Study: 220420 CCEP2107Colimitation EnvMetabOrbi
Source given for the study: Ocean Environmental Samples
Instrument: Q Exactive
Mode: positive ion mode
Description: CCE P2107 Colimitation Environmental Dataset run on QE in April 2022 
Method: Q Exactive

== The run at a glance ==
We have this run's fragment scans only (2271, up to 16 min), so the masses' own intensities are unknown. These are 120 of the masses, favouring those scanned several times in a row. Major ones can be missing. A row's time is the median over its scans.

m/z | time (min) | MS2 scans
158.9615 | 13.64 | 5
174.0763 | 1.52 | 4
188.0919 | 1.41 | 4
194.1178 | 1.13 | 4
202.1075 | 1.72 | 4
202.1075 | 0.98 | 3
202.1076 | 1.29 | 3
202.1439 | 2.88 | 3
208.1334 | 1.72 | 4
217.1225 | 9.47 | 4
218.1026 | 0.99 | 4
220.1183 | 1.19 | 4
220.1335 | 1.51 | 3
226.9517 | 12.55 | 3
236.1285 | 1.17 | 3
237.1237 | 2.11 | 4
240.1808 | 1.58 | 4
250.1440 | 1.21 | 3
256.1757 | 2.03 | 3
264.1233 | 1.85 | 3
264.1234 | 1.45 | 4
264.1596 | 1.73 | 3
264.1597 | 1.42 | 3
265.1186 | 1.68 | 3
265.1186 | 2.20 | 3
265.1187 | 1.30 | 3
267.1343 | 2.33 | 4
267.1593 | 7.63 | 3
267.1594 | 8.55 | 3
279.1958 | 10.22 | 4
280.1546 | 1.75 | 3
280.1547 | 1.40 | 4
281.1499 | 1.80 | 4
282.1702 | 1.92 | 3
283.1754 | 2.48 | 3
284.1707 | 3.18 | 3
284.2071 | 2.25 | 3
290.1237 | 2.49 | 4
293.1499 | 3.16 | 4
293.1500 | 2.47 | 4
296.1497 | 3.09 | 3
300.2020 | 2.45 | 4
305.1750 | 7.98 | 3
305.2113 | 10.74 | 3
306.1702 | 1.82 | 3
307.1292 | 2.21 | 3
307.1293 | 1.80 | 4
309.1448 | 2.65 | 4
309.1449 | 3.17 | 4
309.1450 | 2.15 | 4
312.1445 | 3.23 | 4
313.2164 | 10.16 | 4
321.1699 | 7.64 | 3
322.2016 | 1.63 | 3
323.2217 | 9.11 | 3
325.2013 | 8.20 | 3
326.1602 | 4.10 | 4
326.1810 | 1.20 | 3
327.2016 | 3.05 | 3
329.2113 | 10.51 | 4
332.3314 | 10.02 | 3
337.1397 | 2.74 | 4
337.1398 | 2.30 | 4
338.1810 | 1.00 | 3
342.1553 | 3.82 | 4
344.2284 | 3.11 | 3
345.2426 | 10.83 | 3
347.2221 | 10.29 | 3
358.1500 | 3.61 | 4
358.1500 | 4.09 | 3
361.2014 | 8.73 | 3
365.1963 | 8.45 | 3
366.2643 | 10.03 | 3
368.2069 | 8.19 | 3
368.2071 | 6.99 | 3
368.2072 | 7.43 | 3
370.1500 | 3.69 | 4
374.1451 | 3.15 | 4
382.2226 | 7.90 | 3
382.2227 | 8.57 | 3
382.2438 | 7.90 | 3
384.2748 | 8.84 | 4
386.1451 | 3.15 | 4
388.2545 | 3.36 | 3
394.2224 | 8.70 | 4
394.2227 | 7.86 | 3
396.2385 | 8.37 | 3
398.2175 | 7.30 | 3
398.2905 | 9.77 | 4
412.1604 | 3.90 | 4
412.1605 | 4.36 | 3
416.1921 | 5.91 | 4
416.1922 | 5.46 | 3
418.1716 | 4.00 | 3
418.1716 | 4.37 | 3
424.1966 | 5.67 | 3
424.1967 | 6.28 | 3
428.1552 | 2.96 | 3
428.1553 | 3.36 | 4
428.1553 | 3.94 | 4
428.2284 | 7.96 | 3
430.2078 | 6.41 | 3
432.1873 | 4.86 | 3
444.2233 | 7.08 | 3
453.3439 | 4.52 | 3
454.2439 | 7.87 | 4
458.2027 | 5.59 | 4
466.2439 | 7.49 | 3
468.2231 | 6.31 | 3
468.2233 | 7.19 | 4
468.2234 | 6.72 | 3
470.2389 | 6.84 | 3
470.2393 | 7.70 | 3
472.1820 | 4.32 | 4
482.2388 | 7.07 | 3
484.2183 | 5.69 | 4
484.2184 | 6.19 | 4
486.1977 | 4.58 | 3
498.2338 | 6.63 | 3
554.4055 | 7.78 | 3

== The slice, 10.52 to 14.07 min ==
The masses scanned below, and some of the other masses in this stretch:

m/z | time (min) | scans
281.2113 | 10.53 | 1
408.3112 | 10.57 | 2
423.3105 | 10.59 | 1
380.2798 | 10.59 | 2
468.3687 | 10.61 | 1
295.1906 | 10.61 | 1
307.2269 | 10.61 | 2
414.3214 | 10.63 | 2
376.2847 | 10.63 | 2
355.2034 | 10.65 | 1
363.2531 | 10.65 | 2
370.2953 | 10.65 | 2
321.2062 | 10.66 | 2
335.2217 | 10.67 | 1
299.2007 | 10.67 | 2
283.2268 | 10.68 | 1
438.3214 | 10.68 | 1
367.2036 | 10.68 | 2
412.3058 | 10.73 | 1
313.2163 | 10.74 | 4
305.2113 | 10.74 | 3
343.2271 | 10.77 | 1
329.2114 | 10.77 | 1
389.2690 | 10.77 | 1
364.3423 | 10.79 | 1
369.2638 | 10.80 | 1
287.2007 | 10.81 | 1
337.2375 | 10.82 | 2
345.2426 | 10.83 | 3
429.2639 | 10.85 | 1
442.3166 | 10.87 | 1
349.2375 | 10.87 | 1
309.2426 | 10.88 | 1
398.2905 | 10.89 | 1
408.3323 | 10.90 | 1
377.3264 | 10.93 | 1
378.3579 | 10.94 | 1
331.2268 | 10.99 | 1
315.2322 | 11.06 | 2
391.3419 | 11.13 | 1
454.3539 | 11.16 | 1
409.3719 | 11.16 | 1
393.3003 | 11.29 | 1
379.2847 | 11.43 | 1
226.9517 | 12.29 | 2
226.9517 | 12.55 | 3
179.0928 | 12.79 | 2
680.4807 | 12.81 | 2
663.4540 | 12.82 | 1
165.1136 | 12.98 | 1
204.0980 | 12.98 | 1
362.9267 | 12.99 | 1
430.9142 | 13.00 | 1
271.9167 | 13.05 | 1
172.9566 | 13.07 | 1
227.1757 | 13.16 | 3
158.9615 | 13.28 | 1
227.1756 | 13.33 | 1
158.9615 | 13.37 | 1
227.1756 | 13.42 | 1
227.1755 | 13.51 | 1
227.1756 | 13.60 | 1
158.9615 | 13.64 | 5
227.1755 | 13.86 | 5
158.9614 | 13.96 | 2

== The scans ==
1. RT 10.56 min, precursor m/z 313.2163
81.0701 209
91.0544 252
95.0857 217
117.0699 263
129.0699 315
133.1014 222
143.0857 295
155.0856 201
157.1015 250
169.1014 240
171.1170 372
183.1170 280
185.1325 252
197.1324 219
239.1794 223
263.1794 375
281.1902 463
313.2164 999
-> Composition C21H29O2+; not identified further. (p = 1.00).
Peak formulas, by exact mass:
- 81.0701 C6H9+
- 91.0544 C7H7+
- 95.0857 C7H11+
- 117.0699 C9H9+
- 129.0699 C10H9+
- 133.1014 C10H13+
- 143.0857 C11H11+
- 155.0856 C12H11+
- 157.1015 C12H13+
- 169.1014 C13H13+
- 171.1170 C13H15+
- 183.1170 C14H15+
- 185.1325 C14H17+
- 197.1324 C15H17+
- 239.1794 C18H23+ loss of C3H6O2
- 263.1794 C20H23+
- 281.1902 C20H25O+ loss of CH4O
- 313.2164 precursor

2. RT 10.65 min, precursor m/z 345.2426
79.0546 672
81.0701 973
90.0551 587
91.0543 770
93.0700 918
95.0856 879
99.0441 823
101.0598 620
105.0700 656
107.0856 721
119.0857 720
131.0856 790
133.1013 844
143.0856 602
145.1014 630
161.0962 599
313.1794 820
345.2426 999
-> Composition C22H33O3+; not identified further. (p = 1.00).
Peak formulas, by exact mass:
- 79.0546 C6H7+
- 81.0701 C6H9+
- 91.0543 C7H7+
- 93.0700 C7H9+
- 95.0856 C7H11+
- 99.0441 C5H7O2+
- 101.0598 C5H9O2+
- 105.0700 C8H9+
- 107.0856 C8H11+
- 119.0857 C9H11+
- 131.0856 C10H11+
- 133.1013 C10H13+
- 143.0856 C11H11+
- 145.1014 C11H13+
- 161.0962 C11H13O+
- 345.2426 precursor

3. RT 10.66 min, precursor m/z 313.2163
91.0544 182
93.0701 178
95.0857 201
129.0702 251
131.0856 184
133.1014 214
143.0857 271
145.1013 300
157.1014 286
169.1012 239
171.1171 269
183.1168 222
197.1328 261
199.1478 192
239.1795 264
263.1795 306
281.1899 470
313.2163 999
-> Composition C21H29O2+; not identified further. (p = 1.00).
Peak formulas, by exact mass:
- 91.0544 C7H7+
- 93.0701 C7H9+
- 95.0857 C7H11+
- 129.0702 C10H9+
- 131.0856 C10H11+
- 133.1014 C10H13+
- 143.0857 C11H11+
- 145.1013 C11H13+
- 157.1014 C12H13+
- 169.1012 C13H13+
- 171.1171 C13H15+
- 183.1168 C14H15+
- 197.1328 C15H17+
- 199.1478 C15H19+
- 239.1795 C18H23+ loss of C3H6O2
- 263.1795 C20H23+
- 281.1899 C20H25O+ loss of CH4O
- 313.2163 precursor

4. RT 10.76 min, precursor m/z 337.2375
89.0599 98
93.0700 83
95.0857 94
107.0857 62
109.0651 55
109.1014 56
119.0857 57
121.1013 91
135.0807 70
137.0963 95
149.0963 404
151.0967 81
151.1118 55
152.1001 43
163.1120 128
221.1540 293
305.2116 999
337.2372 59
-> Composition C20H33O4+; not identified further. (p = 1.00).
Peak formulas, by exact mass:
- 93.0700 C7H9+
- 95.0857 C7H11+
- 107.0857 C8H11+
- 109.0651 C7H9O+
- 109.1014 C8H13+
- 119.0857 C9H11+
- 121.1013 C9H13+
- 135.0807 C9H11O+
- 137.0963 C9H13O+
- 149.0963 C10H13O+
- 151.0967 C6H15O4+
- 151.1118 C10H15O+
- 163.1120 C11H15O+
- 221.1540 C14H21O2+
- 305.2116 C19H29O3+ loss of CH4O
- 337.2372 precursor

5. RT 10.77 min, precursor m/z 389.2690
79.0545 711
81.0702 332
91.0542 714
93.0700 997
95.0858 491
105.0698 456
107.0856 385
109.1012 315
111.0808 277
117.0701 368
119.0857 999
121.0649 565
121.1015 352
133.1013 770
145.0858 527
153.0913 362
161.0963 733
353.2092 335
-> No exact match. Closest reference: Bufalin, CC12CCC(O)CC1CCC1C2CCC2(C)C(c3ccc(=O)oc3)CCC12O ([M+H]+ 387.2530), shifted by +2.0157 (+H2). That gives C24H36O4 ([M+H]+). The formula is firmer than the structure.
Peak formulas, by exact mass:
- 79.0545 C6H7+
- 81.0702 C6H9+
- 91.0542 C7H7+
- 93.0700 C7H9+
- 95.0858 C7H11+
- 105.0698 C8H9+
- 107.0856 C8H11+
- 109.1012 C8H13+
- 117.0701 C9H9+
- 119.0857 C9H11+
- 121.0649 C8H9O+
- 121.1015 C9H13+
- 133.1013 C10H13+
- 161.0963 C11H13O+

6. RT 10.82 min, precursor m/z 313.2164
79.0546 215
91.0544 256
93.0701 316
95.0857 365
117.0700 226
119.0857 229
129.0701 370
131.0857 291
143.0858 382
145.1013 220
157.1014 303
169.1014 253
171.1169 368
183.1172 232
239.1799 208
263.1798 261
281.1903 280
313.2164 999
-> Composition C21H29O2+; not identified further. (p = 1.00).
Peak formulas, by exact mass:
- 79.0546 C6H7+
- 91.0544 C7H7+
- 93.0701 C7H9+
- 95.0857 C7H11+
- 117.0700 C9H9+
- 119.0857 C9H11+
- 129.0701 C10H9+
- 131.0857 C10H11+
- 143.0858 C11H11+
- 145.1013 C11H13+
- 157.1014 C12H13+
- 169.1014 C13H13+
- 171.1169 C13H15+
- 183.1172 C14H15+
- 239.1799 C18H23+ loss of C3H6O2
- 263.1798 C20H23+
- 281.1903 C20H25O+ loss of CH4O
- 313.2164 precursor

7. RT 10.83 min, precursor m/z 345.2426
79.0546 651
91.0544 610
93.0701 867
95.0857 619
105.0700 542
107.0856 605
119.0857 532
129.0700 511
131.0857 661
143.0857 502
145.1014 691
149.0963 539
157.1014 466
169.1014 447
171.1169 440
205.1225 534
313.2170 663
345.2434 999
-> Level 3: related to the [M+H]+ ion of Corticosterone, CC12CCC(=O)C=C1CCC1C2C(O)CC2(C)C(C(=O)CO)CCC12, with +CH2 -O (-1.9793 Da). So [M+H]+ of C22H32O3. The link is tentative.
Peak formulas, by exact mass:
- 79.0546 C6H7+
- 91.0544 C7H7+
- 93.0701 C7H9+
- 95.0857 C7H11+
- 105.0700 C8H9+
- 107.0856 C8H11+
- 119.0857 C9H11+
- 129.0700 C10H9+
- 131.0857 C10H11+
- 143.0857 C11H11+
- 145.1014 C11H13+
- 149.0963 C10H13O+
- 157.1014 C12H13+
- 169.1014 C13H13+
- 171.1169 C13H15+
- 345.2434 precursor

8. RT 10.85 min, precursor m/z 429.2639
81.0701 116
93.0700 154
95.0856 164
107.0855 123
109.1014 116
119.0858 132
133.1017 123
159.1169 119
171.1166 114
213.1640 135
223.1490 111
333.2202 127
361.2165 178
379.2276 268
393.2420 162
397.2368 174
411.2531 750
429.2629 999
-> Composition C26H37O5+; not identified further. (p = 0.91).
Peak formulas, by exact mass:
- 81.0701 C6H9+
- 93.0700 C7H9+
- 95.0856 C7H11+
- 107.0855 C8H11+
- 109.1014 C8H13+
- 119.0858 C9H11+
- 133.1017 C10H13+
- 159.1169 C12H15+
- 171.1166 C13H15+
- 213.1640 C16H21+
- 223.1490 C17H19+
- 361.2165 C25H29O2+
- 379.2276 C25H31O3+
- 393.2420 C26H33O3+ loss of 2 H2O
- 397.2368 C25H33O4+ loss of CH4O
- 411.2531 C26H35O4+ loss of H2O
- 429.2629 precursor

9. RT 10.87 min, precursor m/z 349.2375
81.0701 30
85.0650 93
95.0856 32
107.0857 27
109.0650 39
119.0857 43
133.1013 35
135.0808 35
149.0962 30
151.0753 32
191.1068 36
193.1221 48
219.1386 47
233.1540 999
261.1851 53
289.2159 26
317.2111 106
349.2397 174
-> Composition C21H33O4+; not identified further. (p = 1.00).
Peak formulas, by exact mass:
- 85.0650 C5H9O+
- 119.0857 C9H11+
- 193.1221 C12H17O2+
- 219.1386 C14H19O2+
- 233.1540 C15H21O2+
- 261.1851 C17H25O2+ loss of C4H8O2
- 317.2111 C20H29O3+ loss of CH4O
- 349.2397 precursor

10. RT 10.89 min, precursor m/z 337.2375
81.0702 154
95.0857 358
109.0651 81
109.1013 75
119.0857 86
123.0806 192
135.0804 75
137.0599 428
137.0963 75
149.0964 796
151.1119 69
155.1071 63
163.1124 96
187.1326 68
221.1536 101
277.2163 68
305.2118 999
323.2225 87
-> Composition C20H33O4+; not identified further. (p = 1.00).
Peak formulas, by exact mass:
- 81.0702 C6H9+
- 95.0857 C7H11+
- 109.0651 C7H9O+
- 109.1013 C8H13+
- 119.0857 C9H11+
- 123.0806 C8H11O+
- 135.0804 C9H11O+
- 137.0599 C8H9O2+
- 137.0963 C9H13O+
- 149.0964 C10H13O+
- 151.1119 C10H15O+
- 155.1071 C9H15O2+
- 163.1124 C11H15O+
- 187.1326 C10H19O3+
- 221.1536 C14H21O2+
- 277.2163 C18H29O2+ loss of C2H4O2
- 305.2118 C19H29O3+ loss of CH4O
- 323.2225 C19H31O4+ loss of CH2

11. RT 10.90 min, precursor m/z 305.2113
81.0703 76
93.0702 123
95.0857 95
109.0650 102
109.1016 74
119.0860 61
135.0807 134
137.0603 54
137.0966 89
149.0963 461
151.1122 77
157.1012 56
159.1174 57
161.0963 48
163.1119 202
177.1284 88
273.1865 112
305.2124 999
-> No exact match. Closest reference: FA 18:3;O ([M+H-H2O]+ 277.2162), shifted by +27.9949 (+CO). That gives C19H29O3+. The scaffold is a hypothesis.
Peak formulas, by exact mass:
- 81.0703 C6H9+
- 93.0702 C7H9+
- 95.0857 C7H11+
- 109.0650 C7H9O+
- 109.1016 C8H13+
- 119.0860 C9H11+
- 135.0807 C9H11O+
- 137.0603 C8H9O2+
- 137.0966 C9H13O+
- 149.0963 C10H13O+
- 151.1122 C10H15O+
- 157.1012 C12H13+
- 159.1174 C12H15+
- 161.0963 C11H13O+
- 163.1119 C11H15O+
- 177.1284 C12H17O+
- 305.2124 precursor

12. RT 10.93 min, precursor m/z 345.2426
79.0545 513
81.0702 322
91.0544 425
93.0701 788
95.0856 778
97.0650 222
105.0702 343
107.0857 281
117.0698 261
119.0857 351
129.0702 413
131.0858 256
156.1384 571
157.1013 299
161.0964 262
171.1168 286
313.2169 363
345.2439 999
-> Composition C22H33O3+; not identified further. (p = 1.00).
Peak formulas, by exact mass:
- 79.0545 C6H7+
- 81.0702 C6H9+
- 91.0544 C7H7+
- 93.0701 C7H9+
- 95.0856 C7H11+
- 97.0650 C6H9O+
- 105.0702 C8H9+
- 107.0857 C8H11+
- 117.0698 C9H9+
- 119.0857 C9H11+
- 129.0702 C10H9+
- 131.0858 C10H11+
- 157.1013 C12H13+
- 161.0964 C11H13O+
- 171.1168 C13H15+
- 313.2169 C21H29O2+ loss of CH4O
- 345.2439 precursor

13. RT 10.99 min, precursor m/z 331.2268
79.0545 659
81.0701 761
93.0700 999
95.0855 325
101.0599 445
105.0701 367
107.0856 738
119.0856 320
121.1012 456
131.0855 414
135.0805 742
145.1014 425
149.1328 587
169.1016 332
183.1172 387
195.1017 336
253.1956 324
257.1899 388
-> Composition C21H31O3+; not identified further. (p = 1.00).
Peak formulas, by exact mass:
- 79.0545 C6H7+
- 81.0701 C6H9+
- 93.0700 C7H9+
- 95.0855 C7H11+
- 101.0599 C5H9O2+
- 105.0701 C8H9+
- 107.0856 C8H11+
- 119.0856 C9H11+
- 121.1012 C9H13+
- 131.0855 C10H11+
- 135.0805 C9H11O+
- 145.1014 C11H13+
- 149.1328 C11H17+
- 169.1016 C13H13+
- 183.1172 C14H15+
- 195.1017 C11H15O3+
- 253.1956 C19H25+ loss of C2H6O3
- 257.1899 C18H25O+ loss of C3H6O2

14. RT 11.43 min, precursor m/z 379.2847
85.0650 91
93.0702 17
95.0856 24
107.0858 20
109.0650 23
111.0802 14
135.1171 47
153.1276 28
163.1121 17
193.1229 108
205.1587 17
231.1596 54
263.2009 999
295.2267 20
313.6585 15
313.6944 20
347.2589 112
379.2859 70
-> C23H39O4+; most likely C23H38O4 as [M+H]+. No structure assigned. (p = 0.76).
Peak formulas, by exact mass:
- 85.0650 C5H9O+
- 135.1171 C10H15+
- 193.1229 C12H17O2+
- 231.1596 C12H23O4+
- 263.2009 C17H27O2+
- 347.2589 C22H35O3+ loss of CH4O
- 379.2859 precursor

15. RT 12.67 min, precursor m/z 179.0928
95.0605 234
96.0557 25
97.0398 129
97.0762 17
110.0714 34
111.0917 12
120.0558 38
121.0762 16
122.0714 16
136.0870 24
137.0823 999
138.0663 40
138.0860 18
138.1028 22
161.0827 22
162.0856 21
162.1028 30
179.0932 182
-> Composition C8H11N4O+; not identified further. (p = 0.96).
Peak formulas, by exact mass:
- 95.0605 C5H7N2+ loss of C3H4N2O
- 97.0398 C4H5N2O+ loss of C4H6N2
- 137.0823 C6H9N4+ loss of C2H2O
- 138.0663 C6H8N3O+ loss of C2H3N
- 179.0932 precursor

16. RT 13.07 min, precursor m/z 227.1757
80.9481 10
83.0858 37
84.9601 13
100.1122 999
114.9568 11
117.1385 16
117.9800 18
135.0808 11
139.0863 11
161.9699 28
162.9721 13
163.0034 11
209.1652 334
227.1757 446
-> Composition C12H23N2O2+; not identified further. (p = 1.00).
Peak formulas, by exact mass:
- 100.1122 C6H14N+
- 209.1652 C12H21N2O+ loss of H2O
- 227.1757 precursor

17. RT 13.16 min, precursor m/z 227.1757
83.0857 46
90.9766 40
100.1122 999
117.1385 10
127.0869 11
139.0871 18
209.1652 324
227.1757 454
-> Composition C12H23N2O2+; not identified further. (p = 1.00).
Peak formulas, by exact mass:
- 83.0857 C6H11+
- 100.1122 C6H14N+
- 209.1652 C12H21N2O+ loss of H2O
- 227.1757 precursor

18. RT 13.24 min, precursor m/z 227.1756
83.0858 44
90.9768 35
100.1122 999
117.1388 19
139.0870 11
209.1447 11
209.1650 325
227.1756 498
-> Composition C12H23N2O2+; not identified further. (p = 1.00).
Peak formulas, by exact mass:
- 83.0858 C6H11+
- 100.1122 C6H14N+
- 209.1650 C12H21N2O+ loss of H2O
- 227.1756 precursor

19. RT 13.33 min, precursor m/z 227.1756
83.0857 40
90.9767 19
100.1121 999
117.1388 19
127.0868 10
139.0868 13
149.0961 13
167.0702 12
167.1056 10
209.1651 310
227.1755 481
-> Composition C12H23N2O2+; not identified further. (p = 1.00).
Peak formulas, by exact mass:
- 83.0857 C6H11+
- 100.1121 C6H14N+
- 209.1651 C12H21N2O+ loss of H2O
- 227.1755 precursor

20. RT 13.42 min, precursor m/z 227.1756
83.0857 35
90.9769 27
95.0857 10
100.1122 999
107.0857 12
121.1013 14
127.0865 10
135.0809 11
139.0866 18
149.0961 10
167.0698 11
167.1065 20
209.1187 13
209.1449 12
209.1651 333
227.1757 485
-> Composition C12H23N2O2+; not identified further. (p = 1.00).
Peak formulas, by exact mass:
- 100.1122 C6H14N+
- 209.1651 C12H21N2O+ loss of H2O
- 227.1757 precursor

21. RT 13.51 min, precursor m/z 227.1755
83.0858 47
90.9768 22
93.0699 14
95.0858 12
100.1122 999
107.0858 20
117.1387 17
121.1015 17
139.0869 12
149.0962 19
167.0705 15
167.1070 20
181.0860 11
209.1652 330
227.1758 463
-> Composition C12H23N2O2+; not identified further. (p = 1.00).
Peak formulas, by exact mass:
- 83.0858 C6H11+
- 100.1122 C6H14N+
- 209.1652 C12H21N2O+ loss of H2O
- 227.1758 precursor

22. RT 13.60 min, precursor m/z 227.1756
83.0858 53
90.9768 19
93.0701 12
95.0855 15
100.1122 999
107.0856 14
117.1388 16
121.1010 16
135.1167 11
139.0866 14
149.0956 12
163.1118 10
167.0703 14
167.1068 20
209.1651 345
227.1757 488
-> Composition C12H23N2O2+; not identified further. (p = 1.00).
Peak formulas, by exact mass:
- 83.0858 C6H11+
- 100.1122 C6H14N+
- 209.1651 C12H21N2O+ loss of H2O
- 227.1757 precursor

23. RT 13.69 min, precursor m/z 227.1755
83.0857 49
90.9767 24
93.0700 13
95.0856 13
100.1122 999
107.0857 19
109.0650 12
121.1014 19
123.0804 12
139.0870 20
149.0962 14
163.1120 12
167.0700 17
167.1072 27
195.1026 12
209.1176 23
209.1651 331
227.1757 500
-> Composition C12H23N2O2+; not identified further. (p = 1.00).
Peak formulas, by exact mass:
- 83.0857 C6H11+
- 100.1122 C6H14N+
- 209.1651 C12H21N2O+ loss of H2O
- 227.1757 precursor

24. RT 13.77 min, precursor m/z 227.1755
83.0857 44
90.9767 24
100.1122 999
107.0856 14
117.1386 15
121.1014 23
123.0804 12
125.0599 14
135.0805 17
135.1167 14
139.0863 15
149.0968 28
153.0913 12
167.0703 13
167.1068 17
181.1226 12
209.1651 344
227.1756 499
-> Composition C12H23N2O2+; not identified further. (p = 1.00).
Peak formulas, by exact mass:
- 83.0857 C6H11+
- 100.1122 C6H14N+
- 209.1651 C12H21N2O+ loss of H2O
- 227.1756 precursor

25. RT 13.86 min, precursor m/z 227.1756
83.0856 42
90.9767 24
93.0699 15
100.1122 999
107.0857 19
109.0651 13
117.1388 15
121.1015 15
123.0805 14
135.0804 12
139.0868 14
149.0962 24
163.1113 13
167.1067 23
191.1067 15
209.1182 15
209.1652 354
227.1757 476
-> Composition C12H23N2O2+; not identified further. (p = 1.00).
Peak formulas, by exact mass:
- 83.0856 C6H11+
- 100.1122 C6H14N+
- 209.1652 C12H21N2O+ loss of H2O
- 227.1757 precursor

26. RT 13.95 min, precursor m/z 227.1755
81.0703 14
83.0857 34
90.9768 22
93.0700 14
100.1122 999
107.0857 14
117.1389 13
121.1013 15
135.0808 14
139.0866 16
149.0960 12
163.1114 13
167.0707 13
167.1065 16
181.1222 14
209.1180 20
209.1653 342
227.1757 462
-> Composition C12H23N2O2+; not identified further. (p = 1.00).
Peak formulas, by exact mass:
- 100.1122 C6H14N+
- 209.1653 C12H21N2O+ loss of H2O
- 227.1757 precursor

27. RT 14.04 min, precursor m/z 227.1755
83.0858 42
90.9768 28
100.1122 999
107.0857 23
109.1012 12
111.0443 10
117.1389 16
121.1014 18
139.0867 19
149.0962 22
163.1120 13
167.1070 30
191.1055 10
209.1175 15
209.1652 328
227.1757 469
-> Composition C12H23N2O2+; not identified further. (p = 1.00).
Peak formulas, by exact mass:
- 83.0858 C6H11+
- 100.1122 C6H14N+
- 209.1652 C12H21N2O+ loss of H2O
- 227.1757 precursor

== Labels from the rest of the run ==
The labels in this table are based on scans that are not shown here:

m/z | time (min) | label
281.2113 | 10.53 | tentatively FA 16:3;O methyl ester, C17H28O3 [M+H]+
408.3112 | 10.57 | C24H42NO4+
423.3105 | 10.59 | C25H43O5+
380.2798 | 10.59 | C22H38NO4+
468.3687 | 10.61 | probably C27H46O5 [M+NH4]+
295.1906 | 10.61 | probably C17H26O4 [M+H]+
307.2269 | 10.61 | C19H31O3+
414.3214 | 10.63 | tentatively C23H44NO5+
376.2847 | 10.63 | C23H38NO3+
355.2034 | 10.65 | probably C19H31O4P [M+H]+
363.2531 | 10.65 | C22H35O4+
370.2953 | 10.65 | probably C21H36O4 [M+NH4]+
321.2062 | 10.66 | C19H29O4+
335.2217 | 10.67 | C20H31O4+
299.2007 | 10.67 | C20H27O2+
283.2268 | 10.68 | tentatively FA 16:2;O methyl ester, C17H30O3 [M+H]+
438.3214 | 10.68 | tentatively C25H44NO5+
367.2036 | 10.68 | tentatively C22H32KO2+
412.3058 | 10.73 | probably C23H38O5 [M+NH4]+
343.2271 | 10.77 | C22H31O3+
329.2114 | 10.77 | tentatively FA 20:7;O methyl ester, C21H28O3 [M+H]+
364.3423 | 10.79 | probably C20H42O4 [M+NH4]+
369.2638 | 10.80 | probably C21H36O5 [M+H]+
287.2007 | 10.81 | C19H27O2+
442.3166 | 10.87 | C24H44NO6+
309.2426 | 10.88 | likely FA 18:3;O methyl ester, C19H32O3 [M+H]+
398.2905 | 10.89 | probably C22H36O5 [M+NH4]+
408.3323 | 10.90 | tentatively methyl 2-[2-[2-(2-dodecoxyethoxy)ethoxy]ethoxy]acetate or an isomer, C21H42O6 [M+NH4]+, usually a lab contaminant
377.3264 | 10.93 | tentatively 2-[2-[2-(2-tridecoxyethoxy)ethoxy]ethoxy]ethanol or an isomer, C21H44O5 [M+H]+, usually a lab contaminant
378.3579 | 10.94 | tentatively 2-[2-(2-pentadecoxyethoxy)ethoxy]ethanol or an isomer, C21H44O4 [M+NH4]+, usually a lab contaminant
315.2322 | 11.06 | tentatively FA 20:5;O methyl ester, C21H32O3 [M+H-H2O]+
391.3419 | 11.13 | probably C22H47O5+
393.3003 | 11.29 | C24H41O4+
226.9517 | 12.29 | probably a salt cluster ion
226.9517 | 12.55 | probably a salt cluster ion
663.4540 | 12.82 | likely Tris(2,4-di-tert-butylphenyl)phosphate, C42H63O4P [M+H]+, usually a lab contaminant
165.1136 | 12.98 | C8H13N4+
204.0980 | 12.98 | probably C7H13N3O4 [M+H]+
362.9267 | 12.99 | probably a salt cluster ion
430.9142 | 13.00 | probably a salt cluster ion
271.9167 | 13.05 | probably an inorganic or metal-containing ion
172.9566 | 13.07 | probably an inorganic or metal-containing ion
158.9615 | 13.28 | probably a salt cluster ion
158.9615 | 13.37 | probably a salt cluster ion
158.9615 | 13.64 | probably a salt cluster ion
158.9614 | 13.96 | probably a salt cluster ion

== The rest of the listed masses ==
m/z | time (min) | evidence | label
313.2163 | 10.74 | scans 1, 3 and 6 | C21H29O2+
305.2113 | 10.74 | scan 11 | C19H29O3+
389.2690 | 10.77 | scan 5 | probably C24H36O4 [M+H]+
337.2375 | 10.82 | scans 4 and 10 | C20H33O4+
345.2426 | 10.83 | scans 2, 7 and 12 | probably C22H32O3 [M+H]+
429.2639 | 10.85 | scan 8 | C26H37O5+
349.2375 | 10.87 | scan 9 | C21H33O4+
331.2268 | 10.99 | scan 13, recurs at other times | C21H31O3+ (perhaps background, or a peak's tail)
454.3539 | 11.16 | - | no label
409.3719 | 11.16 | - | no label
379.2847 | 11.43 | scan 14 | probably C23H38O4 [M+H]+
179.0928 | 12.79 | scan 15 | C8H11N4O+
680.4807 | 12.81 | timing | probably [M+NH4]+ of the molecule that gives 663.4540 (likely Tris(2,4-di-tert-butylphenyl)phosphate), usually a lab contaminant
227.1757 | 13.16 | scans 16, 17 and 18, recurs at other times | C12H23N2O2+ (perhaps background, or a peak's tail)
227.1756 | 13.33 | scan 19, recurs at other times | C12H23N2O2+ (perhaps background, or a peak's tail)
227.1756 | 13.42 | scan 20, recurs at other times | C12H23N2O2+ (perhaps background, or a peak's tail)
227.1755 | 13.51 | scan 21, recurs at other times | C12H23N2O2+ (perhaps background, or a peak's tail)
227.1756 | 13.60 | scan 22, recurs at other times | C12H23N2O2+ (perhaps background, or a peak's tail)
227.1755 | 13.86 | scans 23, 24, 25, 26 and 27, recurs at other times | C12H23N2O2+ (perhaps background, or a peak's tail)

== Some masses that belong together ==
- At 12.82 min, 2 masses probably come from one molecule, likely Tris(2,4-di-tert-butylphenyl)phosphate (C42H63O4P), usually a lab contaminant: 663.4540 [M+H]+ and 680.4807 [M+NH4]+.